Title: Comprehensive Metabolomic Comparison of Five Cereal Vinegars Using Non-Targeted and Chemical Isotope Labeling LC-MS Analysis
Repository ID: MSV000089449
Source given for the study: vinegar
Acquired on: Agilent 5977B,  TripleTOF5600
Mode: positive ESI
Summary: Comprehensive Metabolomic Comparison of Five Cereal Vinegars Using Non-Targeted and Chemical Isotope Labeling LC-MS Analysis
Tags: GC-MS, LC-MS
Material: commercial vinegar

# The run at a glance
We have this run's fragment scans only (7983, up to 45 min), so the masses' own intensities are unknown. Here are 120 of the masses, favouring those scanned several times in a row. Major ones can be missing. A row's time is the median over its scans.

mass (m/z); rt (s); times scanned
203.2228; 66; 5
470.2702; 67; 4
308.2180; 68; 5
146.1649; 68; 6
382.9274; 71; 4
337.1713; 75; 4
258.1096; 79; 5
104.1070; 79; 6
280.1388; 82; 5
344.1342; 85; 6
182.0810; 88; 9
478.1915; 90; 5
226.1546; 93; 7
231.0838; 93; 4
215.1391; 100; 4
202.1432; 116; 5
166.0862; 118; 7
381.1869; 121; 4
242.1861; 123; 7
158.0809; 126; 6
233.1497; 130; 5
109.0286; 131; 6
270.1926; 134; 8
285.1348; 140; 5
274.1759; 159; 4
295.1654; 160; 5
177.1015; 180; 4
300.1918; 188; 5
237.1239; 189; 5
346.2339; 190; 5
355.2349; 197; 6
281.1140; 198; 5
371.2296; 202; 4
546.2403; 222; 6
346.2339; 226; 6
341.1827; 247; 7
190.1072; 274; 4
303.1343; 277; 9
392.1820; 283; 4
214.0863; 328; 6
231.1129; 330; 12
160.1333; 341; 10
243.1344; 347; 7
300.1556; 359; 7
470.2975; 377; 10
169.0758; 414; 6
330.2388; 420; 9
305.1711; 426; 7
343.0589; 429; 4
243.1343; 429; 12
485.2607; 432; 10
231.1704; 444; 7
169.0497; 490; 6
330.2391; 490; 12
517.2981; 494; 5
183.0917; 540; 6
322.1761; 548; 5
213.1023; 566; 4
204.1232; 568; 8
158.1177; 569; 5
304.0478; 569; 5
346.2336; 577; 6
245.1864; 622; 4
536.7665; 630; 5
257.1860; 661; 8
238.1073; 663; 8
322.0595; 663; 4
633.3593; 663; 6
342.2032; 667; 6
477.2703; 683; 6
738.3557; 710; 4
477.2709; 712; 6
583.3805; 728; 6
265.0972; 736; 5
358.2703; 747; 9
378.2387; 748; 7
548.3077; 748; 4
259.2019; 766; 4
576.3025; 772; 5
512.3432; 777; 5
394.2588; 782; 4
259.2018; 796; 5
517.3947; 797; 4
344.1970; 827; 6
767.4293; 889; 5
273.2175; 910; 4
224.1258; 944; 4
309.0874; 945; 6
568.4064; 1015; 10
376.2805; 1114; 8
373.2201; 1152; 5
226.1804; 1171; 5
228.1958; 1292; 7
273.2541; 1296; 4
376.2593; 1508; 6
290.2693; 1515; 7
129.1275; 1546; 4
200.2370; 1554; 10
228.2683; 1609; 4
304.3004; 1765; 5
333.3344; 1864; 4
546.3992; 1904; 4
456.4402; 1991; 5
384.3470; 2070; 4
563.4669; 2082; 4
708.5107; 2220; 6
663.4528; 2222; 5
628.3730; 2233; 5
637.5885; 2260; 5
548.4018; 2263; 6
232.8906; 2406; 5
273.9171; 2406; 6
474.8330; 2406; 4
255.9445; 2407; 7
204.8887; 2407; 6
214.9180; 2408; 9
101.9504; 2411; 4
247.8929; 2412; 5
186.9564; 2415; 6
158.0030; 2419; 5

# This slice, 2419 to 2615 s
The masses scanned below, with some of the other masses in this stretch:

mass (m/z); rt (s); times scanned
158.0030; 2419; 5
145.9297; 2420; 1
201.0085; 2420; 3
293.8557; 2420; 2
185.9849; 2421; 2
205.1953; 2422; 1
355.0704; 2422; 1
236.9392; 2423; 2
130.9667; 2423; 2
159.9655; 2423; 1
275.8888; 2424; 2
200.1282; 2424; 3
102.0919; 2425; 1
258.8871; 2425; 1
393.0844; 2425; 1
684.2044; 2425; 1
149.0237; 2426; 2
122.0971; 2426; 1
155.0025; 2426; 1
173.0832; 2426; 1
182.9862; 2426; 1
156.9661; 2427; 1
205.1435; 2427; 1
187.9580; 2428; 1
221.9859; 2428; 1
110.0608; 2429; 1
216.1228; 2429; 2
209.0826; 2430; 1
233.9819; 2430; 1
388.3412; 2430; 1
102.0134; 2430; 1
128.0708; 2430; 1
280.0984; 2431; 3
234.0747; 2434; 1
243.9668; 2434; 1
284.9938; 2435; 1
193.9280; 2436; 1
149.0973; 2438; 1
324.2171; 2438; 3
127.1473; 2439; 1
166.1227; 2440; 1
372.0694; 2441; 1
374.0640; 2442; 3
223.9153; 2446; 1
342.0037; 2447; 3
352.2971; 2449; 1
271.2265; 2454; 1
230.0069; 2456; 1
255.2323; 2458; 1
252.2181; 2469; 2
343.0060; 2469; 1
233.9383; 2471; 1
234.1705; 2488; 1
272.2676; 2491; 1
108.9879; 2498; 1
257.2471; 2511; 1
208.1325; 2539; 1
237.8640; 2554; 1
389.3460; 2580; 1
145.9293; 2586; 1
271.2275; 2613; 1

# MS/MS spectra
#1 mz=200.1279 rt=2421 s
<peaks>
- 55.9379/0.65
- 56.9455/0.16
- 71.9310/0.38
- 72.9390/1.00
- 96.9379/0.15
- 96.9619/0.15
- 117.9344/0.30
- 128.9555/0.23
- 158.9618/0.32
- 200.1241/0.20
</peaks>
Tentative composition C10H18NO3+. This ion alone may not settle the call. Much of the strong signal is not assigned to this ion.

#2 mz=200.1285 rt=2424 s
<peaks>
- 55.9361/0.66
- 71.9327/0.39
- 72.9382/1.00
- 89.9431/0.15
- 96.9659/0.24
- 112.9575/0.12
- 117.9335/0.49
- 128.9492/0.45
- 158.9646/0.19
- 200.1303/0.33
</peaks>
Tentative composition C10H18NO3+. This ion alone may not settle the call. Much of the strong signal is not assigned to this ion.

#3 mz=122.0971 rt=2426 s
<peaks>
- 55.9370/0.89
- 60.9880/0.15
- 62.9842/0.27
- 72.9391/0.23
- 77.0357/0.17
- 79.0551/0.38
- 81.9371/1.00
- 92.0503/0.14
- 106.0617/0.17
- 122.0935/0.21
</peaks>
Likely formula C8H11N ([M+H]+, ion C8H12N+). Much of the strong signal is not assigned to this ion.

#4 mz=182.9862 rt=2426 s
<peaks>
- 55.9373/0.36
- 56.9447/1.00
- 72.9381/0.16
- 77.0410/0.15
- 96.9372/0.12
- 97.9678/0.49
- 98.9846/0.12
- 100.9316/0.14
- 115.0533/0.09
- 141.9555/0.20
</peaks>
Reads as inorganic or metal-containing ion. (p = 0.80)

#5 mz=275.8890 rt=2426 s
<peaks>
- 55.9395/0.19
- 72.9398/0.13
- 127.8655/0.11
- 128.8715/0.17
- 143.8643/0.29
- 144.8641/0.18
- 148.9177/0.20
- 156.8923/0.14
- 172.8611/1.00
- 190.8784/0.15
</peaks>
Reads as inorganic or metal-containing ion. (p = 0.80)

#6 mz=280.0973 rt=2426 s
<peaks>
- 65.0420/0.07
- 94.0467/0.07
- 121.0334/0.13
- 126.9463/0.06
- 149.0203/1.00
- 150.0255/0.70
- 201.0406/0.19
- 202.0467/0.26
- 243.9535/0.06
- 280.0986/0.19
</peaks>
Tentative composition C18H16OP+. The selected precursor is its M+1 isotope peak.

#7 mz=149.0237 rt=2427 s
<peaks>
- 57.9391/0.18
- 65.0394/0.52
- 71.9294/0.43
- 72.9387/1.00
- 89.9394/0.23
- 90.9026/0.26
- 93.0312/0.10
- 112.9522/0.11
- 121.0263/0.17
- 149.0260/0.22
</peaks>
Ion formula C8H5O3+; adduct and structure open. Much of the strong signal is not assigned to this ion.

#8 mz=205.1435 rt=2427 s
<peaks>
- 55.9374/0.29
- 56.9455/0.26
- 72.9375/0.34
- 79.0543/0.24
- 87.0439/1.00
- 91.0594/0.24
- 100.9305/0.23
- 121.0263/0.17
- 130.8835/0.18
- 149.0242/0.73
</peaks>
Likely formula C10H20O4 ([M+H]+, ion C10H21O4+). Much of the strong signal is not assigned to this ion.

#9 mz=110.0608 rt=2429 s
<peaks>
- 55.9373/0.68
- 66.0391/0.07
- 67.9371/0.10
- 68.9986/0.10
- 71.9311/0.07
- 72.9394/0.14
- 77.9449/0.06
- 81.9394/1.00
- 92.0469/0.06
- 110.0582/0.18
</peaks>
Tentative composition C6H8NO+. This ion alone may not settle the call. Much of the strong signal is not assigned to this ion.

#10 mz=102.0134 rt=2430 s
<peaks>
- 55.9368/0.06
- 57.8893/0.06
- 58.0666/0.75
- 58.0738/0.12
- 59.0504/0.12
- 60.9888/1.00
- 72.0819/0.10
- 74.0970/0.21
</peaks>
Unassigned.

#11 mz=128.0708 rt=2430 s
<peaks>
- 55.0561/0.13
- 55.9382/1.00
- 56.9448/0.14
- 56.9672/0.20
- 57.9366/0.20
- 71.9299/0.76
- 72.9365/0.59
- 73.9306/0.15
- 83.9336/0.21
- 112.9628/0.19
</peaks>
Tentative composition C6H10NO2+. Much of the strong signal is not assigned to this ion.

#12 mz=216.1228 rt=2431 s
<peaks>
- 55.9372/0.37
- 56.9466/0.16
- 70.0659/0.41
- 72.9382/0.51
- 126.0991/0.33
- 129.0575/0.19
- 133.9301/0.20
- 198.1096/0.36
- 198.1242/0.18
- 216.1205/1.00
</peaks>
Neutral losses: C6H10O4 to 70.0659. Small ions: 70.0659 C4H8N+.

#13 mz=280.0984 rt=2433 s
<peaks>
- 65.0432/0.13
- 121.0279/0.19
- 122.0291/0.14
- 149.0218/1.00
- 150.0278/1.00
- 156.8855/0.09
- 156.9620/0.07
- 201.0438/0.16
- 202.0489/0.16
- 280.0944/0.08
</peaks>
Tentative composition C17H14NO3+. Much of the strong signal is not assigned to this ion.

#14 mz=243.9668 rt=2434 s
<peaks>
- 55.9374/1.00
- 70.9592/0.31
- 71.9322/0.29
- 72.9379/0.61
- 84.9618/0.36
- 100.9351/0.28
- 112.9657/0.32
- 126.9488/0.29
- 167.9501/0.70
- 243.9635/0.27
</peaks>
Unknown.

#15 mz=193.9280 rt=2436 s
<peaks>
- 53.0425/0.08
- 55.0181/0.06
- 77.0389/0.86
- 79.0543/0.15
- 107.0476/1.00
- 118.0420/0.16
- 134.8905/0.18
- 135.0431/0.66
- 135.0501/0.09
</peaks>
Unassigned.

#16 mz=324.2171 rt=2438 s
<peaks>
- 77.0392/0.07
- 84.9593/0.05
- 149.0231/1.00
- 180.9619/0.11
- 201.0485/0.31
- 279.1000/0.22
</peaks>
Likely formula C18H26O4 ([M+NH4]+, ion C18H30NO4+). (p = 0.84). Class: Benzene and substituted derivatives.
Peak assignments: 77.0392: C6H5+; 149.0231: C8H5O3+

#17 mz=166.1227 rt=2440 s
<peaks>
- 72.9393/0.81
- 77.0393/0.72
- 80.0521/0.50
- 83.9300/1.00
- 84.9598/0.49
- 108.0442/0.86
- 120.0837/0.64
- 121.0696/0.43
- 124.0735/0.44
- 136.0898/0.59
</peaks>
Small ions: 77.0393 C6H5+.

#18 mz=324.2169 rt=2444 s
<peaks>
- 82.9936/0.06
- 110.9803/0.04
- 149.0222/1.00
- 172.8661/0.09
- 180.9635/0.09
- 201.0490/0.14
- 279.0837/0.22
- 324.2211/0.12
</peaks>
Ion formula C18H30NO4+; adduct and structure open. This scan alone may not settle the call.

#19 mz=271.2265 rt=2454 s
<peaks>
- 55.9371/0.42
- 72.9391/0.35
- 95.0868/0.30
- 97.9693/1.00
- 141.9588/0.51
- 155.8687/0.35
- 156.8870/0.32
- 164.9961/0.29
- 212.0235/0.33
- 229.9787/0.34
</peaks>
Tentative composition C16H31O3+. Much of the strong signal is not assigned to this ion.

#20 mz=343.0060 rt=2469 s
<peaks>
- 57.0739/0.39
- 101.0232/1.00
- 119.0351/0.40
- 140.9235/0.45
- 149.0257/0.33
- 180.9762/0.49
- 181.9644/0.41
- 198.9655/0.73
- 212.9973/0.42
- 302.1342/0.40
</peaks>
Small ions: 101.0232 C4H5O3+.

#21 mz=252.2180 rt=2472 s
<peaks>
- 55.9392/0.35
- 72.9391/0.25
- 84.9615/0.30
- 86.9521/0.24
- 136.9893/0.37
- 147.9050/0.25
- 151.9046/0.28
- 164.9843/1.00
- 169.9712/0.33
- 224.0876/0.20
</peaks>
Not annotated.

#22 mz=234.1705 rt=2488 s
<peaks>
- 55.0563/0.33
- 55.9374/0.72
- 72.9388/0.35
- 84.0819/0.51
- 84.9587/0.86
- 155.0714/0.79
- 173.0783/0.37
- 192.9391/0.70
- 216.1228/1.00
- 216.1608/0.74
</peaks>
Neutral losses: H2O to 216.1608. Small ions: 84.0819 C5H10N+.

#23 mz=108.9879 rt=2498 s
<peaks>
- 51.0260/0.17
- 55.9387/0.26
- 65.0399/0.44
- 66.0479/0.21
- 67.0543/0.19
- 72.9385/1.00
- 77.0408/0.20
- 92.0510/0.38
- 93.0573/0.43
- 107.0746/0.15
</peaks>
Unassigned.

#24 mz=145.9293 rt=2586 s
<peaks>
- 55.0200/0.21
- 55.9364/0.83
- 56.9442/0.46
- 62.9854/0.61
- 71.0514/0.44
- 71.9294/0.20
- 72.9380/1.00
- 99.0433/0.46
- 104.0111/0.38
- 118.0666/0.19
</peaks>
Neutral losses: C2H2O3 to 71.9294.

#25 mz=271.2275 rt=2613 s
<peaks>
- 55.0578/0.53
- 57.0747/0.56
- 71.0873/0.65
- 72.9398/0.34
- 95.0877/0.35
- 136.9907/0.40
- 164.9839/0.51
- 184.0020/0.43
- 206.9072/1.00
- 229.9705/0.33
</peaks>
Unassigned.

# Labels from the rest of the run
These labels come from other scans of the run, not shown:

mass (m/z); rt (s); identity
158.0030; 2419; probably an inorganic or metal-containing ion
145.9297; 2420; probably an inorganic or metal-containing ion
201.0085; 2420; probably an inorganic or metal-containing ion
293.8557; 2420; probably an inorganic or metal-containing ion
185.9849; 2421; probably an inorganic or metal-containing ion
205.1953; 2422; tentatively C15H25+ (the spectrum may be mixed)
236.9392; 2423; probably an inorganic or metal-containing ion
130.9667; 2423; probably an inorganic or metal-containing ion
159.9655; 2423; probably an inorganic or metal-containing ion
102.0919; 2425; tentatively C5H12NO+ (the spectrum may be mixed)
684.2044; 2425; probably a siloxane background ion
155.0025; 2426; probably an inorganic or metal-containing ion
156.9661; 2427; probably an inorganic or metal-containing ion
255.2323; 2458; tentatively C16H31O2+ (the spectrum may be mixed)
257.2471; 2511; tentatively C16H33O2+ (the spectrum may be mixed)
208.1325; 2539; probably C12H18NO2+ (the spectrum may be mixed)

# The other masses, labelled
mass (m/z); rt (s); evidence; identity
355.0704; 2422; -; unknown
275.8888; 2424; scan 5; probably an inorganic or metal-containing ion
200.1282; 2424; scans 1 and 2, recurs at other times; tentatively C10H18NO3+ (the spectrum may be mixed) (perhaps background, or a peak's tail)
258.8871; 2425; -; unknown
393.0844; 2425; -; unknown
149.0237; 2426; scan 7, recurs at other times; probably C8H5O3+ (the spectrum may be mixed) (perhaps background, or a peak's tail)
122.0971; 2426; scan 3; probably C8H11N [M+H]+ (the spectrum may be mixed)
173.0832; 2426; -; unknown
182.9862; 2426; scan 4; probably an inorganic or metal-containing ion
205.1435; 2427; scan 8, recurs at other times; probably C10H20O4 [M+H]+ (the spectrum may be mixed) (perhaps background, or a peak's tail)
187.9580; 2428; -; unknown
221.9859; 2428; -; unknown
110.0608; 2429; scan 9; tentatively C6H8NO+ (the spectrum may be mixed)
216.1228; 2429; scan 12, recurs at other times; unknown (perhaps background, or a peak's tail)
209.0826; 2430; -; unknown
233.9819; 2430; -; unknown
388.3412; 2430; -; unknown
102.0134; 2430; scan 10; unknown
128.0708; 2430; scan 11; tentatively C6H10NO2+ (the spectrum may be mixed)
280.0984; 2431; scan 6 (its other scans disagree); perhaps an isotope peak of C18H16OP+
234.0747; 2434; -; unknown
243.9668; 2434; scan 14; unknown
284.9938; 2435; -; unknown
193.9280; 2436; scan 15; unknown
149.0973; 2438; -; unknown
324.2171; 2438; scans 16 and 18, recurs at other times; probably C18H26O4 [M+NH4]+ (perhaps background, or a peak's tail)
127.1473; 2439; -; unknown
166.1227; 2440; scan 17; unknown
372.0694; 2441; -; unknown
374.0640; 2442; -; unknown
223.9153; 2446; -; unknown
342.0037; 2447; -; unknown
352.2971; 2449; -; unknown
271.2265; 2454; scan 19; tentatively C16H31O3+ (the spectrum may be mixed)
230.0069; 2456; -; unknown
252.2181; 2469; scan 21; unknown
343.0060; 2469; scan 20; unknown
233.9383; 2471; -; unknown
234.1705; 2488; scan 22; unknown
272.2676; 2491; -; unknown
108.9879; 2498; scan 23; unknown
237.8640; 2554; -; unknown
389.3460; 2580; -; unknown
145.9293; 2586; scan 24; unknown
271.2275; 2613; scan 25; unknown